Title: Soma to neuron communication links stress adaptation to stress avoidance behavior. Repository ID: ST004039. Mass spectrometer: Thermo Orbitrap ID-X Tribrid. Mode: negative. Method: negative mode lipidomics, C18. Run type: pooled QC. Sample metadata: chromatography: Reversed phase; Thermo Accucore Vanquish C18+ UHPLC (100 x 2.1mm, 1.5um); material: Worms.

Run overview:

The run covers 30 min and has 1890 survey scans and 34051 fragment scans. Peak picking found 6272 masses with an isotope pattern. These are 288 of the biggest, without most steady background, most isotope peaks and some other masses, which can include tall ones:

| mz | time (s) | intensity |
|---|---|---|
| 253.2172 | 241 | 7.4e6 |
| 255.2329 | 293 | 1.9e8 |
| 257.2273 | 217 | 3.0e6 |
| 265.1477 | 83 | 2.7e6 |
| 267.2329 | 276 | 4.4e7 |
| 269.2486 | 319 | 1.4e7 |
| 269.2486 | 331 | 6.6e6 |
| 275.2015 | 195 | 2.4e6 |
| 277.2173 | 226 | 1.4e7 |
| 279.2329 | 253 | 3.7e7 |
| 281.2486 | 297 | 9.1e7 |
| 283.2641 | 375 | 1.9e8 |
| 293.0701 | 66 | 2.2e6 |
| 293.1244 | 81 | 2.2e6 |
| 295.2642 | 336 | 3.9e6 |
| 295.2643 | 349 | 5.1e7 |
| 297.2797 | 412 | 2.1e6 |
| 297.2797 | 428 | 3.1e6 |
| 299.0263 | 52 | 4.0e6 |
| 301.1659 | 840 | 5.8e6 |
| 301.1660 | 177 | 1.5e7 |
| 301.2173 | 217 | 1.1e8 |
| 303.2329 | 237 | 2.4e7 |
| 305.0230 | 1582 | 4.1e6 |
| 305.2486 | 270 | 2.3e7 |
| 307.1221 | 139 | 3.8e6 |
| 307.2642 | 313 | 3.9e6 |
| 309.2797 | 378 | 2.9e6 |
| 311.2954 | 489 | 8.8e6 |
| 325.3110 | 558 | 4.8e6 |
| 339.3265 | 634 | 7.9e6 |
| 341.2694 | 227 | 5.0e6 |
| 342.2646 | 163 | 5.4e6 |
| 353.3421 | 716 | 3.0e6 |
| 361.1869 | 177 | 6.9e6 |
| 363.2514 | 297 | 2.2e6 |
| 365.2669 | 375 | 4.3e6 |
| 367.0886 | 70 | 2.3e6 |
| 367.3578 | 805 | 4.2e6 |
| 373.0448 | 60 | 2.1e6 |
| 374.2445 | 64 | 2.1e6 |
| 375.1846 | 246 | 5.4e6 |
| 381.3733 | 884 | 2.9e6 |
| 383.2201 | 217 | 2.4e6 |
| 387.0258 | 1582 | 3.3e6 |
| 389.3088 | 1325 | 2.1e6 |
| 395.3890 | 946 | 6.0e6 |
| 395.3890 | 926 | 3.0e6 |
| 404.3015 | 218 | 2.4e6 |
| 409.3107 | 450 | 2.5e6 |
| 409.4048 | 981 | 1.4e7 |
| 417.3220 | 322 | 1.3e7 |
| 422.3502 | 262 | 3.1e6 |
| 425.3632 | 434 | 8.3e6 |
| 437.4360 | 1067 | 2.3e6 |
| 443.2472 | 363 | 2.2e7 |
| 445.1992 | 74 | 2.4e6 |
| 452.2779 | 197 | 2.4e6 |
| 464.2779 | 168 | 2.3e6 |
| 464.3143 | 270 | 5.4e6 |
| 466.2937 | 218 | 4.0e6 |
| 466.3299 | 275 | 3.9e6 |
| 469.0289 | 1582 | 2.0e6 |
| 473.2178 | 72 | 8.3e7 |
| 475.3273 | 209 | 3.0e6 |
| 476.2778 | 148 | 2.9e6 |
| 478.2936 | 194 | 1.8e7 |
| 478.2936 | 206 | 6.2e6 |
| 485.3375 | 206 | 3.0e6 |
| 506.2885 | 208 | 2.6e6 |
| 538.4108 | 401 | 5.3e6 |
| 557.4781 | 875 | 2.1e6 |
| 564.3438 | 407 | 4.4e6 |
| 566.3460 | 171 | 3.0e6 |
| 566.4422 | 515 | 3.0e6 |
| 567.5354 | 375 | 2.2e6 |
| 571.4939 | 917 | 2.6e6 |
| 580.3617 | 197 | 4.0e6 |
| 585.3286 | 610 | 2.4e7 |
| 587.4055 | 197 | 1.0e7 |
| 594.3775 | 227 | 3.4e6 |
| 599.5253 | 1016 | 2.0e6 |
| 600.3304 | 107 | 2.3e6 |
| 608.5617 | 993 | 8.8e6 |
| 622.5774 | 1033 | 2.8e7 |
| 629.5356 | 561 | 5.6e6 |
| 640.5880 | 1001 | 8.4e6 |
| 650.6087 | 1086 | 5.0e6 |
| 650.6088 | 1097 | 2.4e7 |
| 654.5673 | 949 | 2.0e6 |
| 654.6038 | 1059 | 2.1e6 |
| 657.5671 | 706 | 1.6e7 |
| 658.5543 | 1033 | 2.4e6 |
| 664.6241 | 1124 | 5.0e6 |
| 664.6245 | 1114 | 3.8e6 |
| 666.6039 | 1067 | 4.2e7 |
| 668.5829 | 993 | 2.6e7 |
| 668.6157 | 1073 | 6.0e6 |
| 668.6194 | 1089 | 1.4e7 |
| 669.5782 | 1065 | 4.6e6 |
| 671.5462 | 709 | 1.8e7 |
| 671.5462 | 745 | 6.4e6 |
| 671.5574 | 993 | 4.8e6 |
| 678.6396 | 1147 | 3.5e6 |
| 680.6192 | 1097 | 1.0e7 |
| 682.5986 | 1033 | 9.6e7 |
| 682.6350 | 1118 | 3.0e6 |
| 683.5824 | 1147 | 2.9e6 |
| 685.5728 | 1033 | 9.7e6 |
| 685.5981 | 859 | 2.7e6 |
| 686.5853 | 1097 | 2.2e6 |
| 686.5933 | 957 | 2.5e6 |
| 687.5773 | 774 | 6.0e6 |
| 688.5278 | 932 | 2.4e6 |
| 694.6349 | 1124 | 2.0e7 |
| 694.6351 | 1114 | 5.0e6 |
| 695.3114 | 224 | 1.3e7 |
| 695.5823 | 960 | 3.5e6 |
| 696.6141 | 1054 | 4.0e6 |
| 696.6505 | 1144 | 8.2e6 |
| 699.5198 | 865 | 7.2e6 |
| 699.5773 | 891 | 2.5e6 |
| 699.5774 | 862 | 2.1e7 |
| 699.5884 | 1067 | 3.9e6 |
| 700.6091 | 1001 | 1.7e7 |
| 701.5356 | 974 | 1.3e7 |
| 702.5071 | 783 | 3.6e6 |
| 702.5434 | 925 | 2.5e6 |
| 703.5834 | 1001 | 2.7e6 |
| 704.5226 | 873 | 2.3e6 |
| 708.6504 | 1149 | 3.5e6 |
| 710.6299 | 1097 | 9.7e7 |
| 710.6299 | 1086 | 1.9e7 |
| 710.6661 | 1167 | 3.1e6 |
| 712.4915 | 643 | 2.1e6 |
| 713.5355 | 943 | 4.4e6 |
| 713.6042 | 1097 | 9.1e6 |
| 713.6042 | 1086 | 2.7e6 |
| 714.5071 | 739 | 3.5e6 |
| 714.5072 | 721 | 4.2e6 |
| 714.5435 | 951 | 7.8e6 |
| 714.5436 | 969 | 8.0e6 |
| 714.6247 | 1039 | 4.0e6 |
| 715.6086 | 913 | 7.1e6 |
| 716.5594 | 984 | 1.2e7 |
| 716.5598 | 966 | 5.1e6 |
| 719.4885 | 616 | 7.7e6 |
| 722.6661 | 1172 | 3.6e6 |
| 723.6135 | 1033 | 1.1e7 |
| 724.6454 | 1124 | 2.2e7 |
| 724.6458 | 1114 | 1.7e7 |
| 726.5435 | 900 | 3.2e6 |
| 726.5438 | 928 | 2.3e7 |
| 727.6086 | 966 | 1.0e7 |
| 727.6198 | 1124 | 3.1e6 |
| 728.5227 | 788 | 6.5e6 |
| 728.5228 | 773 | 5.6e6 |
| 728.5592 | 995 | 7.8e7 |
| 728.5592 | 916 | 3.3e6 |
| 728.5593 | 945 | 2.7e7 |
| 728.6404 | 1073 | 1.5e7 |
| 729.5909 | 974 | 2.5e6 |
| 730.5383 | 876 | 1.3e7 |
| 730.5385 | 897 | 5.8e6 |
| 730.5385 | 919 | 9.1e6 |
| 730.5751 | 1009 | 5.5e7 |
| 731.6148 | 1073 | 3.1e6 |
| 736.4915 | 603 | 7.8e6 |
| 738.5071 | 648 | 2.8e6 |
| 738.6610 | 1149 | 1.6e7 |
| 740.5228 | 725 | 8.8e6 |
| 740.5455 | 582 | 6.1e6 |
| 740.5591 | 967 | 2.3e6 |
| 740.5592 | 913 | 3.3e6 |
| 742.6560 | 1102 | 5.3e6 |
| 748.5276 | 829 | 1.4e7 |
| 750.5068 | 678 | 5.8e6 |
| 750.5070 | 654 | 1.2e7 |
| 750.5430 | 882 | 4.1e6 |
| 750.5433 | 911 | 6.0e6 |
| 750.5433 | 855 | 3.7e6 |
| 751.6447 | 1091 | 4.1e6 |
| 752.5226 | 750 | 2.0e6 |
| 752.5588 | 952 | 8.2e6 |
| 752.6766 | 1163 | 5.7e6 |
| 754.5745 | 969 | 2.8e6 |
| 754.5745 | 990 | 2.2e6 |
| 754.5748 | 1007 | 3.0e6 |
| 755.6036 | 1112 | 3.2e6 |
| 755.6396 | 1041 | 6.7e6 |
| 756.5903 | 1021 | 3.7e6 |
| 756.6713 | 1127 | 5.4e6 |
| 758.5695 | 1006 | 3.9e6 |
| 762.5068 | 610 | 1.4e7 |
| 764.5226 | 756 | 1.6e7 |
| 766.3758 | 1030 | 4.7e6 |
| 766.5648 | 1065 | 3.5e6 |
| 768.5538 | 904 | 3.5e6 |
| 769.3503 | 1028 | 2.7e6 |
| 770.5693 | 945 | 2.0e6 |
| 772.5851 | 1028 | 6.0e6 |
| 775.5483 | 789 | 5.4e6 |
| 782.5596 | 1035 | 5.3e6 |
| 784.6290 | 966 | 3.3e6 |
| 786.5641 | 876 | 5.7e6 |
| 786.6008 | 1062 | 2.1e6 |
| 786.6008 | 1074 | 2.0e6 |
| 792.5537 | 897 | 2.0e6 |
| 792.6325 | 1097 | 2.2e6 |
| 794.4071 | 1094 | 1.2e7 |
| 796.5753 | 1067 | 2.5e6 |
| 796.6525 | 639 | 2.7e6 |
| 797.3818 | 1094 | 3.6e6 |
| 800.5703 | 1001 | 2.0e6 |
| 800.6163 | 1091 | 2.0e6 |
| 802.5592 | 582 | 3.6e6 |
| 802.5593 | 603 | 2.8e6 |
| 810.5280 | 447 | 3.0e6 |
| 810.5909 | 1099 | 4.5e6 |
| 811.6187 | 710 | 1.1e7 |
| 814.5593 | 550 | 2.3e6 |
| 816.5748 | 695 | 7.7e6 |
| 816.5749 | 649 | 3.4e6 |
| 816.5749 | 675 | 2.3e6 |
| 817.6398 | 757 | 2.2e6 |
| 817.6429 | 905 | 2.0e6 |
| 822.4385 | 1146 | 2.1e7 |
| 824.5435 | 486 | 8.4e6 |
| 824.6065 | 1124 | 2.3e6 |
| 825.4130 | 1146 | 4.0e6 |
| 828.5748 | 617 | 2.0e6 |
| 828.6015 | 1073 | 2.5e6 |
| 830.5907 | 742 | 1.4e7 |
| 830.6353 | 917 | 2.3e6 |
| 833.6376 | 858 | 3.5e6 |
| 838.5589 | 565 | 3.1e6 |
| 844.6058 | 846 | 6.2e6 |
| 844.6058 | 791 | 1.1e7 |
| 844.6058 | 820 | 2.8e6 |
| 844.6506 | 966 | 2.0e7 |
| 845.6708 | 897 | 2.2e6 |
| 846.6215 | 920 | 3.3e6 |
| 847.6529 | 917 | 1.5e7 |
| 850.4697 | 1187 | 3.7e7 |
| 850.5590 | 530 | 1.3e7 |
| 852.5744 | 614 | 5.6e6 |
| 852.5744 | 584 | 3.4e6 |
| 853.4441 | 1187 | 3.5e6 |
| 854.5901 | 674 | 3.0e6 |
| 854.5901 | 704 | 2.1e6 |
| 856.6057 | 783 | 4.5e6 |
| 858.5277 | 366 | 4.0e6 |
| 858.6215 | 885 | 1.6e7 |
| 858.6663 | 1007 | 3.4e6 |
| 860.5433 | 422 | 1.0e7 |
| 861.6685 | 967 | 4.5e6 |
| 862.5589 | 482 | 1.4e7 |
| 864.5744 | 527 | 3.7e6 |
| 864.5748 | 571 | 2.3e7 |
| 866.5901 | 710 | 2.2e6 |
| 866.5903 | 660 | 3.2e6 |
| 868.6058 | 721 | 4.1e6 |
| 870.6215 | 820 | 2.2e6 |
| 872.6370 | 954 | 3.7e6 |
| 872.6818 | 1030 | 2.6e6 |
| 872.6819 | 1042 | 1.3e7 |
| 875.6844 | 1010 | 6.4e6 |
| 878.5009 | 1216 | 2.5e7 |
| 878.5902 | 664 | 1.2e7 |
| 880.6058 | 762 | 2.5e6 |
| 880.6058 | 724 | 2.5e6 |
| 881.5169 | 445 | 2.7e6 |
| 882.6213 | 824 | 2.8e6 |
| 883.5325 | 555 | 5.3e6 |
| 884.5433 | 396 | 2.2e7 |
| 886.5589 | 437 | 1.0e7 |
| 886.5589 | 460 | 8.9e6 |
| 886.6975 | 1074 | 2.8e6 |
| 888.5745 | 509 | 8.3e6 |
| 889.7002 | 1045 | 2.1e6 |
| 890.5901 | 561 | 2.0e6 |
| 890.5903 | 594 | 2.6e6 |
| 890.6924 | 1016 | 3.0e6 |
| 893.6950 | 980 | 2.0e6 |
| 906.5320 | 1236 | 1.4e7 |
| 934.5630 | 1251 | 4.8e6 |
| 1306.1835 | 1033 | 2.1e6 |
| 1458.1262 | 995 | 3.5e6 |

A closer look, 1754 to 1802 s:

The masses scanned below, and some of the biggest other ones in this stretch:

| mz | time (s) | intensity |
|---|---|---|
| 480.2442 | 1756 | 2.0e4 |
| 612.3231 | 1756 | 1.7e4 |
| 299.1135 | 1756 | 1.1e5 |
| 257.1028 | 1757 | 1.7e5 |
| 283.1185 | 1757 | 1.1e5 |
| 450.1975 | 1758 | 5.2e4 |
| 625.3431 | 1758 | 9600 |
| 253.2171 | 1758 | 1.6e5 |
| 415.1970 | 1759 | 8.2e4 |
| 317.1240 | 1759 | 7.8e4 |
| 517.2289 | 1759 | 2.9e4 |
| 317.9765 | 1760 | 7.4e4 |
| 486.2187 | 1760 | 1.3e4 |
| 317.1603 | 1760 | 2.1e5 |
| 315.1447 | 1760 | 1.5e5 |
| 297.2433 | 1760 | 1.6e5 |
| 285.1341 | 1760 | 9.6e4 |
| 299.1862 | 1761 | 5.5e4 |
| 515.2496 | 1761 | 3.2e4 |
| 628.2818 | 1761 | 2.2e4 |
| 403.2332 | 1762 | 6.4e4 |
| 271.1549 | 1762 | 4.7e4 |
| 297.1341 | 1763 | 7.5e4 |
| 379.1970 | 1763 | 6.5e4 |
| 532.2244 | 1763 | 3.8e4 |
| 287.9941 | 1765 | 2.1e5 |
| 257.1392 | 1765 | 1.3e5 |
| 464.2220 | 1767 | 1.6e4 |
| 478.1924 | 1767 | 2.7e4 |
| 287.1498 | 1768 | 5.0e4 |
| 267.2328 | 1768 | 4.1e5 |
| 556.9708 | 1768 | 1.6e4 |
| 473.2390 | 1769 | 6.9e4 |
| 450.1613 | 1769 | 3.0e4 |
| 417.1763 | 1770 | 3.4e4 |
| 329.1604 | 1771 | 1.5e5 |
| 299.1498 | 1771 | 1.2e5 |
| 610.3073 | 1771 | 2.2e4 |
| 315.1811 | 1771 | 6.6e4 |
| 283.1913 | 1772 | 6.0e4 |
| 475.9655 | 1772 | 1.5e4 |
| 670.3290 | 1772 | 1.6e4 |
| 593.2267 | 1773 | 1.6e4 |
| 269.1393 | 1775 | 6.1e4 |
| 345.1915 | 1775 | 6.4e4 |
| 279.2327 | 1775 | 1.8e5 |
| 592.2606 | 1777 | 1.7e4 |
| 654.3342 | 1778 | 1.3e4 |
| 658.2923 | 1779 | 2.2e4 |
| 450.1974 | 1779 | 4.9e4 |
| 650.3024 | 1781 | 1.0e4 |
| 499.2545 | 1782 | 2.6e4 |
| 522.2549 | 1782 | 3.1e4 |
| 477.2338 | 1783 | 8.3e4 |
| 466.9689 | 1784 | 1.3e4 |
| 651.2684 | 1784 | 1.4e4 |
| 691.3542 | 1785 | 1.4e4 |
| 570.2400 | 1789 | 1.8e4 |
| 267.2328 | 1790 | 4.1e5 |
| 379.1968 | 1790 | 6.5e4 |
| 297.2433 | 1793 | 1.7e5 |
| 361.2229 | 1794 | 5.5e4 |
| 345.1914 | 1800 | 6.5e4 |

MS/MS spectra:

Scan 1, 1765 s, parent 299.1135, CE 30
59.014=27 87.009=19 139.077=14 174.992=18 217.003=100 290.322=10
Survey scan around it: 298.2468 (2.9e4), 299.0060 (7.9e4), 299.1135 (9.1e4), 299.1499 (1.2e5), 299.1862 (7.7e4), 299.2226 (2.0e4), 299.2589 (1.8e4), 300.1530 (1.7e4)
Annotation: Ion formula probably C14H19O7-. Another ion of the same compound would help confirm this. The spectrum may be mixed.

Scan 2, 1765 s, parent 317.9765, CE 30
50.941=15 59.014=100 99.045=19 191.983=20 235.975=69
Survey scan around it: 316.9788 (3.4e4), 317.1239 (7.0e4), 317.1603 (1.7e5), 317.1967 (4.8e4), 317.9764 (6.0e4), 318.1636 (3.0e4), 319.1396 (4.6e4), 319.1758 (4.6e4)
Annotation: Likely salt cluster ion: C6H11NO8PNaK-. This scan alone may not settle the call. Estimated probability 0.93. The spectrum may be mixed.

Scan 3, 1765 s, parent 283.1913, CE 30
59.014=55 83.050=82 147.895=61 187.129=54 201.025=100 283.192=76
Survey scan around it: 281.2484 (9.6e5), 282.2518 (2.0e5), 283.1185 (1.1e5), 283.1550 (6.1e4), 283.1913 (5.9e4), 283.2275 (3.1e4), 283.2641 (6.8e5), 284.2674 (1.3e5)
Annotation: Ion formula probably C16H27O4-. The spectrum may be mixed.

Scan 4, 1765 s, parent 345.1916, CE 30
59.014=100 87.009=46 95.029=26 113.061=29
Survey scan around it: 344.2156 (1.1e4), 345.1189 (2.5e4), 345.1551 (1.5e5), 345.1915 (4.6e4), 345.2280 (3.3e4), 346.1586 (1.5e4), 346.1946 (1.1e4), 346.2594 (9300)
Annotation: Ion formula C17H29O7-; adduct and structure open. This scan alone may not settle the call. Estimated probability 0.96. The spectrum may be mixed.
Assigned peaks:
- m/z 59.014 C2H3O2-
- m/z 87.009 C3H3O3-
- m/z 113.061 C6H9O2-

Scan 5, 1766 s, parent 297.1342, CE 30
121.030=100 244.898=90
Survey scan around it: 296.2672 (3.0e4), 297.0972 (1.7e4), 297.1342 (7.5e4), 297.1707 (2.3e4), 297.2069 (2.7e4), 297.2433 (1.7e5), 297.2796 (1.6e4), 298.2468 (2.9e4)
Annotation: Ion formula probably C15H21O6-. This scan alone may not settle the call. Estimated probability 0.84. The spectrum may be mixed.
Assigned peaks:
- m/z 121.030 C7H5O2-

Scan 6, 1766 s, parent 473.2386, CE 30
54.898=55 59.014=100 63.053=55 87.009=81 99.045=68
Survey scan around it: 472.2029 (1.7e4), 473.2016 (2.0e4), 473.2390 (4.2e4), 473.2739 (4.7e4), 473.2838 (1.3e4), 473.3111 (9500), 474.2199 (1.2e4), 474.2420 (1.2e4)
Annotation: Ion formula probably C23H37O10-. Estimated probability 0.64. The spectrum may be mixed.
Assigned peaks:
- m/z 59.014 C2H3O2-
- m/z 87.009 C3H3O3-
- m/z 99.045 C5H7O2-

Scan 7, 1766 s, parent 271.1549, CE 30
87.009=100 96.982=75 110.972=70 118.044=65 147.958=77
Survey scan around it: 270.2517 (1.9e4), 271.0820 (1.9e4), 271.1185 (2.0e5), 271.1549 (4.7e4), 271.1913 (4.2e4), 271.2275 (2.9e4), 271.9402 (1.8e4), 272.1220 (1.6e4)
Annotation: Ion formula probably C14H23O5-. This scan alone may not settle the call. The spectrum may be mixed.

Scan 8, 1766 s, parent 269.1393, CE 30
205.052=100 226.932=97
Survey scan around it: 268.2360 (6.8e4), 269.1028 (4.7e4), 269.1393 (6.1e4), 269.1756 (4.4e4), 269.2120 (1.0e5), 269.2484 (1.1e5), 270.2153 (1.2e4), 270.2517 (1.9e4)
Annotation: Ion formula probably C14H21O5-. This scan alone may not settle the call. The spectrum may be mixed.

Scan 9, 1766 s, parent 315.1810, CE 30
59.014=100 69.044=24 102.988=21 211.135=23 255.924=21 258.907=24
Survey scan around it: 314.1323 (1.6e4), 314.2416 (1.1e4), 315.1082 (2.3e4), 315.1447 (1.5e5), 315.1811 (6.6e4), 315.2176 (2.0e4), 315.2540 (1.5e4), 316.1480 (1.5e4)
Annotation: Ion formula probably C16H27O6-. The spectrum may be mixed.

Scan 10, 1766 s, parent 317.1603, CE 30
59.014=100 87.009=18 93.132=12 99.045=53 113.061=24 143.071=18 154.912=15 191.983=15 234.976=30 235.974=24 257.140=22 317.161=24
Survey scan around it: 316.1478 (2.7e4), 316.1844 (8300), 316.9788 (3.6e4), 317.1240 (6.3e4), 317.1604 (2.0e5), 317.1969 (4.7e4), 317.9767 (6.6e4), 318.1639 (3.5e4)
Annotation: Ion formula probably C15H25O7-. Estimated probability 0.84.
Assigned peaks:
- m/z 59.014 C2H3O2-
- m/z 87.009 C3H3O3-
- m/z 99.045 C5H7O2-
- m/z 113.061 C6H9O2-
- m/z 143.071 C7H11O3-
- m/z 257.140 C13H21O5-
- m/z 317.161 precursor

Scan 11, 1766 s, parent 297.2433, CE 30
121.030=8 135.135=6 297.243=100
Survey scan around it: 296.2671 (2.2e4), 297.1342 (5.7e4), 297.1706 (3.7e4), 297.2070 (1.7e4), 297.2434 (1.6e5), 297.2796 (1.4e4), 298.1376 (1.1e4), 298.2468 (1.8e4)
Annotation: Ion formula C18H33O3-; adduct and structure open. This scan alone may not settle the call.

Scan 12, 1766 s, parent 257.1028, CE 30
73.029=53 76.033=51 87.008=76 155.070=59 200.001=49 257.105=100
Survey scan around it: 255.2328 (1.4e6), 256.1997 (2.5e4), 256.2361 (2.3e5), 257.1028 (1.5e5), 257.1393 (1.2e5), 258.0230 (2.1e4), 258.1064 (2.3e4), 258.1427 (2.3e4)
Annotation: Ion formula probably C12H17O6-. Estimated probability 0.64. The spectrum may be mixed.
Assigned peaks:
- m/z 73.029 C3H5O2-
- m/z 76.033 C6H4-•
- m/z 87.008 C3H3O3-
- m/z 155.070 C8H11O3-
- m/z 257.105 precursor

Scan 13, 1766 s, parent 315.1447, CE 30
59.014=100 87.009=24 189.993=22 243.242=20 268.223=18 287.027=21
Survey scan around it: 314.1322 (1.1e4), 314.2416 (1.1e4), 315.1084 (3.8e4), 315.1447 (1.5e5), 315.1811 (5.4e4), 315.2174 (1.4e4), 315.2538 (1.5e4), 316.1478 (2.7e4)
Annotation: Ion formula C15H23O7-; adduct and structure open. This scan alone may not settle the call. Estimated probability 0.93.
Assigned peaks:
- m/z 59.014 C2H3O2-
- m/z 87.009 C3H3O3-

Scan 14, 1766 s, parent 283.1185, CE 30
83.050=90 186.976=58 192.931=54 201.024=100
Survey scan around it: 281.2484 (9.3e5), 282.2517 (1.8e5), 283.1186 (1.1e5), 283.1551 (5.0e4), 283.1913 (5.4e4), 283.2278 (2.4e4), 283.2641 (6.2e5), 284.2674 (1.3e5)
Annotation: Ion formula probably C14H19O6-. This scan alone may not settle the call. The spectrum may be mixed.

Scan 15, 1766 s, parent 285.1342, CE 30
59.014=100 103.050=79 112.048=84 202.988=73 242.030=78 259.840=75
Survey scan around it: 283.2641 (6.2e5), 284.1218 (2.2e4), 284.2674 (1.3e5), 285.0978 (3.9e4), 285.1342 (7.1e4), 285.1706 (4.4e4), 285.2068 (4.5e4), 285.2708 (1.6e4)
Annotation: Ion formula C14H21O6-; adduct and structure open. This scan alone may not settle the call. The spectrum may be mixed.

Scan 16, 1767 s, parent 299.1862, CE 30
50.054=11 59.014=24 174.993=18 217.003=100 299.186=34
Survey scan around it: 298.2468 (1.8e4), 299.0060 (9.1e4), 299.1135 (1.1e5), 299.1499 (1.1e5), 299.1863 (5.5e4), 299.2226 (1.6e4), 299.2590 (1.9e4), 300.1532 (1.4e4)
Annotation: Ion formula probably C16H27O5-. Another ion of the same compound would help confirm this. Some main peaks are unassigned, so the spectrum may be mixed. The spectrum may be mixed.

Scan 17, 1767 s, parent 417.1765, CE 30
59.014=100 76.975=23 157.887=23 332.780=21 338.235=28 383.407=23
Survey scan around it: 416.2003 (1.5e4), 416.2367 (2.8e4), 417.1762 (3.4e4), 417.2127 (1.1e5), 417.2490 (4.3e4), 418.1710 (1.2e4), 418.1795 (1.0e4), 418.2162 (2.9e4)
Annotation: Ion formula C19H29O10-; adduct and structure open. This scan alone may not settle the call. Some main peaks are unassigned, so the spectrum may be mixed. The spectrum may be mixed.

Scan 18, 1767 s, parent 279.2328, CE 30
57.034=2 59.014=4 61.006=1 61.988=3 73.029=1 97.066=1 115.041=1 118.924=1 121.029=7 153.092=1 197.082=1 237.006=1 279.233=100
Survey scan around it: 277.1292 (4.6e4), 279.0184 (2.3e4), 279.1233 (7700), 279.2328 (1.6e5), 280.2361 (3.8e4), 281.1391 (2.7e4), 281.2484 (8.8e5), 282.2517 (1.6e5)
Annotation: Ion formula C18H31O2-; adduct and structure open.

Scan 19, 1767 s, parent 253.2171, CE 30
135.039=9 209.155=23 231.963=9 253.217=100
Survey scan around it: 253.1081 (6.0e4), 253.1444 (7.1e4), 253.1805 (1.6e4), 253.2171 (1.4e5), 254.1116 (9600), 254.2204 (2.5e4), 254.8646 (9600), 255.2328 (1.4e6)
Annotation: Ion C16H29O2-, likely [M-H]- of C16H30O2; structure open. Estimated probability 0.82. The spectrum may be mixed.
Assigned peaks:
- m/z 209.155 C13H21O2-
- m/z 253.217 precursor

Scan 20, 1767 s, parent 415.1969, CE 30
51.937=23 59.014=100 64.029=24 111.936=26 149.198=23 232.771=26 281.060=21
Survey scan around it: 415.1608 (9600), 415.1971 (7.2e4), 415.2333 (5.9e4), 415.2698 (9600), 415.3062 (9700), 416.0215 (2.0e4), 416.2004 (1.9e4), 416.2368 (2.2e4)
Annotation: Ion formula C20H31O9-; adduct and structure open. This scan alone may not settle the call. Some main peaks are unassigned, so the spectrum may be mixed. The spectrum may be mixed.

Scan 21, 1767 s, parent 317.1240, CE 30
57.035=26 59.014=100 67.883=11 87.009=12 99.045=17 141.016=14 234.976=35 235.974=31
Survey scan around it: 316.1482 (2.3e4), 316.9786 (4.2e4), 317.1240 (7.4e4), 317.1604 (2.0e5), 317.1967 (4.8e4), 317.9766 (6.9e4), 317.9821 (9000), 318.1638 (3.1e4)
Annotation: Ion formula C14H21O8-; adduct and structure open. This scan alone may not settle the call. Estimated probability 0.96. The spectrum may be mixed.
Assigned peaks:
- m/z 57.035 C3H5O-
- m/z 59.014 C2H3O2-
- m/z 87.009 C3H3O3-
- m/z 99.045 C5H7O2-

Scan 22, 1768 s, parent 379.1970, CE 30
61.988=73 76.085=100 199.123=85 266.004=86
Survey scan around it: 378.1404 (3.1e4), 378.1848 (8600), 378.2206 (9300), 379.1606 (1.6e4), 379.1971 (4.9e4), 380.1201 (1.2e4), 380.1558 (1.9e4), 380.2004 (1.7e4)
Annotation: Ion formula probably C17H31O9-. This scan alone may not settle the call. Some main peaks are unassigned, so the spectrum may be mixed.

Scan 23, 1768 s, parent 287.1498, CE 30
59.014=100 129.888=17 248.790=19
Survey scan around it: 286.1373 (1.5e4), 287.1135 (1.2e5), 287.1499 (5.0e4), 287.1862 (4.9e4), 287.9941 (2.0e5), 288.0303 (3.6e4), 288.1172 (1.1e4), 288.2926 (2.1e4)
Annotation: Ion formula probably C14H23O6-. Estimated probability 0.89. The spectrum may be mixed.
Assigned peaks:
- m/z 59.014 C2H3O2-

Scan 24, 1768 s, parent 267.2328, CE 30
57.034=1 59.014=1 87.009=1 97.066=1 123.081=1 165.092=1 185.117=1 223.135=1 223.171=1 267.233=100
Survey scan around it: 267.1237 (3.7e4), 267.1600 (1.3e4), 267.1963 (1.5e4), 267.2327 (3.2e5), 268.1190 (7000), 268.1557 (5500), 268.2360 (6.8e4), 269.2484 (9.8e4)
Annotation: Ion C17H31O2-, likely [M-H]- of C17H32O2; structure open. Estimated probability 0.86.
Assigned peaks:
- m/z 57.034 C3H5O-
- m/z 59.014 C2H3O2-
- m/z 97.066 C6H9O-
- m/z 123.081 C8H11O-
- m/z 223.171 C14H23O2-
- m/z 267.233 precursor

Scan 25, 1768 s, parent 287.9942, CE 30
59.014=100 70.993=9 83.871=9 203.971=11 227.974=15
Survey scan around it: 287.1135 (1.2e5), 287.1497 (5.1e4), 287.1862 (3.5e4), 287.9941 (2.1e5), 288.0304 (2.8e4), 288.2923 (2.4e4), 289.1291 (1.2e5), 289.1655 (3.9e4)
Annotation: Mass differences fit C2H4O2 to 227.974. Formula candidates: C8H8N3O5P2-, score 0.34.

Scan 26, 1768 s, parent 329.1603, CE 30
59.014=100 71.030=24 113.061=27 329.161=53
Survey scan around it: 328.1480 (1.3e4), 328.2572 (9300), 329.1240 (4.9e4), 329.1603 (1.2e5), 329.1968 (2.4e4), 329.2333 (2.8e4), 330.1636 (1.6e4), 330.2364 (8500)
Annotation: Ion formula probably C16H25O7-. Estimated probability 0.67.
Assigned peaks:
- m/z 59.014 C2H3O2-
- m/z 113.061 C6H9O2-
- m/z 329.161 precursor

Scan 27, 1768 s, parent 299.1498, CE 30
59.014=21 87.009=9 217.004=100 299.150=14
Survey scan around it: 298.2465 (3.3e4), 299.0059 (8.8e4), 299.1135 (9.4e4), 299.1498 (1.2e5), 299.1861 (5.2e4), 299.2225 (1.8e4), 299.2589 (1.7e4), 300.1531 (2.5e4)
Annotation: Ion formula probably C15H23O6-. Another ion of the same compound would help confirm this. Some main peaks are unassigned, so the spectrum may be mixed. The spectrum may be mixed.

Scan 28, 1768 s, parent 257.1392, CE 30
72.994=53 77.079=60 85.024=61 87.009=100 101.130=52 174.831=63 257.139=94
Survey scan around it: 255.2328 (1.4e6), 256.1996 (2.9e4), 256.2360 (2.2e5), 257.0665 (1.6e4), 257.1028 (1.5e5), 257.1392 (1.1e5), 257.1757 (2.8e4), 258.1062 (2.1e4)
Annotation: Ion formula C13H21O5-; adduct and structure open. This scan alone may not settle the call. The spectrum may be mixed.

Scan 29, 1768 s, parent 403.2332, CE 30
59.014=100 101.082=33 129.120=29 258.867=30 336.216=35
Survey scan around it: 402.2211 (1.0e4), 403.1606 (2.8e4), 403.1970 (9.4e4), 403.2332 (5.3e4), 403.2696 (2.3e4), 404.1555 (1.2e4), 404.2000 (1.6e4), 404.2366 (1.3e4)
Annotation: Ion formula probably C20H35O8-. Estimated probability 0.90. The spectrum may be mixed.
Assigned peaks:
- m/z 59.014 C2H3O2-

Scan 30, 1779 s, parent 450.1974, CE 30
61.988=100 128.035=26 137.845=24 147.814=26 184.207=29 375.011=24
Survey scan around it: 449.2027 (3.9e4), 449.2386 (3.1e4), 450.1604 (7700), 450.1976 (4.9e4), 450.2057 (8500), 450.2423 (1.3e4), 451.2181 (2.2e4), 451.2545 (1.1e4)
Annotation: Formula candidates: C19H32NO11-, score 0.62. Assuming C19H32NO11-: peaks explained: 184.207 C12H26N-, 128.035 C5H6NO3-.

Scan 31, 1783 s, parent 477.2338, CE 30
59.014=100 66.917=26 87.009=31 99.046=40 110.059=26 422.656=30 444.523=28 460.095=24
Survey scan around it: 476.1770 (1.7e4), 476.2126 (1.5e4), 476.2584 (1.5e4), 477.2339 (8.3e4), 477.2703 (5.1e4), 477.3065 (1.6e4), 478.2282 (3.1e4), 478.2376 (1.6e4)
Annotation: Ion formula C22H37O11-; adduct and structure open. Another ion of the same compound would help confirm this. Estimated probability 0.92.
Assigned peaks:
- m/z 59.014 C2H3O2-
- m/z 87.009 C3H3O3-
- m/z 99.046 C5H7O2-

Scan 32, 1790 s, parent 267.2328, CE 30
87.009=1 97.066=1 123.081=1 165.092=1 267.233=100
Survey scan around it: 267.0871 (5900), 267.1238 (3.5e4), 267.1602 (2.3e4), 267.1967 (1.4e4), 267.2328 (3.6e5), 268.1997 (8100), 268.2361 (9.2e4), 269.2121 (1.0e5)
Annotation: Ion formula C17H31O2-; adduct and structure open.

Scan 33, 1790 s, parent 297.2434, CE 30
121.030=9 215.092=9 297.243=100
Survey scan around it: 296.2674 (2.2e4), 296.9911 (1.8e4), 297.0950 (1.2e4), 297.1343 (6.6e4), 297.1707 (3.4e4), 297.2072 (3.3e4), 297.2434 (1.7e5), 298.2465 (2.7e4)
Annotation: Ion formula probably C18H33O3-. This scan alone may not settle the call. The spectrum may be mixed.

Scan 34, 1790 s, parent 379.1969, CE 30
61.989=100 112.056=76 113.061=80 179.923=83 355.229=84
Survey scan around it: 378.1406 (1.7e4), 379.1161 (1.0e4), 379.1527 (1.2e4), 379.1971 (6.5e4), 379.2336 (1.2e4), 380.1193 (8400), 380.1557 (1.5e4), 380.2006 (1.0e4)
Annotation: Ion formula probably C17H31O9-. This scan alone may not settle the call. Some main peaks are unassigned, so the spectrum may be mixed.

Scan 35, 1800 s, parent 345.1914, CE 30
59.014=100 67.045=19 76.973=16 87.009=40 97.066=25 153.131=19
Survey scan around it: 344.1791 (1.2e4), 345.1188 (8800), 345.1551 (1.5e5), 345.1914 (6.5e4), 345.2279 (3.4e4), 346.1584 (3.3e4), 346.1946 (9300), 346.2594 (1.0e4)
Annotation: Ion formula probably C17H29O7-. Estimated probability 0.88. The spectrum may be mixed.
Assigned peaks:
- m/z 59.014 C2H3O2-
- m/z 87.009 C3H3O3-
- m/z 97.066 C6H9O-

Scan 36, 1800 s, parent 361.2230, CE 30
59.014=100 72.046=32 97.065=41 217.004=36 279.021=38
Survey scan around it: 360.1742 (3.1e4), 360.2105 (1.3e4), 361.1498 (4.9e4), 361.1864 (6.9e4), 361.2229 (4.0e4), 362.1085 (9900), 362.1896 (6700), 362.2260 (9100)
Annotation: Ion formula probably C18H33O7-. Estimated probability 0.72. The spectrum may be mixed.
Assigned peaks:
- m/z 59.014 C2H3O2-
- m/z 97.065 C6H9O-

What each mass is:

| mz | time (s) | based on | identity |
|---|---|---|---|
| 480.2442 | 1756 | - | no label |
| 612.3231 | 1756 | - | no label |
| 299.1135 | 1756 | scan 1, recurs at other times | tentatively C14H19O7- (the spectrum may be mixed) (perhaps background, or a peak's tail) |
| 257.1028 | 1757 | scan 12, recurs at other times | tentatively C12H17O6- (the spectrum may be mixed) (perhaps background, or a peak's tail) |
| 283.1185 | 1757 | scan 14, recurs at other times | tentatively C14H19O6- (the spectrum may be mixed) (perhaps background, or a peak's tail) |
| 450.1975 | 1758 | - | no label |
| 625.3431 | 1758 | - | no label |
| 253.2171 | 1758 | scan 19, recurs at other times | probably C16H30O2 [M-H]- (the spectrum may be mixed) (perhaps background, or a peak's tail) |
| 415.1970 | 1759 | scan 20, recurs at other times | probably C20H31O9- (the spectrum may be mixed) (perhaps background, or a peak's tail) |
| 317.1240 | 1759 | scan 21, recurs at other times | probably C14H21O8- (the spectrum may be mixed) (perhaps background, or a peak's tail) |
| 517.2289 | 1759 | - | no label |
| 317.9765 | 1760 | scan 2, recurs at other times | probably a salt cluster ion (perhaps background, or a peak's tail) |
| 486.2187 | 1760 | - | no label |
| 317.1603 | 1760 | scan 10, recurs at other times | tentatively C15H25O7- (perhaps background, or a peak's tail) |
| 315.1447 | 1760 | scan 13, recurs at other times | probably C15H23O7- (perhaps background, or a peak's tail) |
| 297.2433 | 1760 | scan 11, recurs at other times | probably C18H33O3- (perhaps background, or a peak's tail) |
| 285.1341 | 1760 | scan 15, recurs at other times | probably C14H21O6- (the spectrum may be mixed) (perhaps background, or a peak's tail) |
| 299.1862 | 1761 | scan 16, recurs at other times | tentatively C16H27O5- (the spectrum may be mixed) (perhaps background, or a peak's tail) |
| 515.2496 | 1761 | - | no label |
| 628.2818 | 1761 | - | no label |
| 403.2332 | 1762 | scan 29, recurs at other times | tentatively C20H35O8- (the spectrum may be mixed) (perhaps background, or a peak's tail) |
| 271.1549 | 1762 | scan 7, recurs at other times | tentatively C14H23O5- (the spectrum may be mixed) (perhaps background, or a peak's tail) |
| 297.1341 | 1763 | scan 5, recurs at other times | tentatively C15H21O6- (the spectrum may be mixed) (perhaps background, or a peak's tail) |
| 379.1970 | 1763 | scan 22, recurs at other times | tentatively C17H31O9- (the spectrum may be mixed) (perhaps background, or a peak's tail) |
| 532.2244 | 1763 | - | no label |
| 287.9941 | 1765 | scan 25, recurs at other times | no label (perhaps background, or a peak's tail) |
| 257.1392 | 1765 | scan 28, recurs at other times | probably C13H21O5- (the spectrum may be mixed) (perhaps background, or a peak's tail) |
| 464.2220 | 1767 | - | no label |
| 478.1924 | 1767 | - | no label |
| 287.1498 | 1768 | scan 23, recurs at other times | tentatively C14H23O6- (the spectrum may be mixed) (perhaps background, or a peak's tail) |
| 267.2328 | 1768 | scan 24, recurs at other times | probably C17H32O2 [M-H]- (perhaps background, or a peak's tail) |
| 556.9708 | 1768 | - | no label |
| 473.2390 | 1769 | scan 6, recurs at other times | tentatively C23H37O10- (the spectrum may be mixed) (perhaps background, or a peak's tail) |
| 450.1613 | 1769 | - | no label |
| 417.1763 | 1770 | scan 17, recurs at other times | probably C19H29O10- (the spectrum may be mixed) (perhaps background, or a peak's tail) |
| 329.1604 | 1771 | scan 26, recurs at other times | tentatively C16H25O7- (perhaps background, or a peak's tail) |
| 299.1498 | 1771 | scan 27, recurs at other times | tentatively C15H23O6- (the spectrum may be mixed) (perhaps background, or a peak's tail) |
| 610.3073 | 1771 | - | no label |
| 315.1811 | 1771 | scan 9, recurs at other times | tentatively C16H27O6- (the spectrum may be mixed) (perhaps background, or a peak's tail) |
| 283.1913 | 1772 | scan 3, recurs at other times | tentatively C16H27O4- (the spectrum may be mixed) (perhaps background, or a peak's tail) |
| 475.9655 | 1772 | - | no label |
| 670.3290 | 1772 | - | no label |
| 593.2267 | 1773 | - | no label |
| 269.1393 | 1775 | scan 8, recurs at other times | tentatively C14H21O5- (the spectrum may be mixed) (perhaps background, or a peak's tail) |
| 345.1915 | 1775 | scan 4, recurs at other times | probably C17H29O7- (the spectrum may be mixed) (perhaps background, or a peak's tail) |
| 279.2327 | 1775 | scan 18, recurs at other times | probably C18H31O2- (perhaps background, or a peak's tail) |
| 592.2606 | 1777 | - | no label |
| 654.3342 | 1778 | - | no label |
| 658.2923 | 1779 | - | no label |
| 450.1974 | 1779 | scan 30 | no label |
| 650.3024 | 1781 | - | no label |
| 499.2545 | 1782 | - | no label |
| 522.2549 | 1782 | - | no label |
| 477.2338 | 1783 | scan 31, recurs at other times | probably C22H37O11- (perhaps background, or a peak's tail) |
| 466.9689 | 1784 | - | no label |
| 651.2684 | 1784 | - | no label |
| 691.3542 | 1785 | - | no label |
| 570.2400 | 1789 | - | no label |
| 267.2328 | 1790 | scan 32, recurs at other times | probably C17H31O2- (perhaps background, or a peak's tail) |
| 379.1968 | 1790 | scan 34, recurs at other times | tentatively C17H31O9- (the spectrum may be mixed) (perhaps background, or a peak's tail) |
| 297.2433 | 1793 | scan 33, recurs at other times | tentatively C18H33O3- (the spectrum may be mixed) (perhaps background, or a peak's tail) |
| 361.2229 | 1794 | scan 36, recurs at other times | tentatively C18H33O7- (the spectrum may be mixed) (perhaps background, or a peak's tail) |
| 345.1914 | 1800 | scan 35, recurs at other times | tentatively C17H29O7- (the spectrum may be mixed) (perhaps background, or a peak's tail) |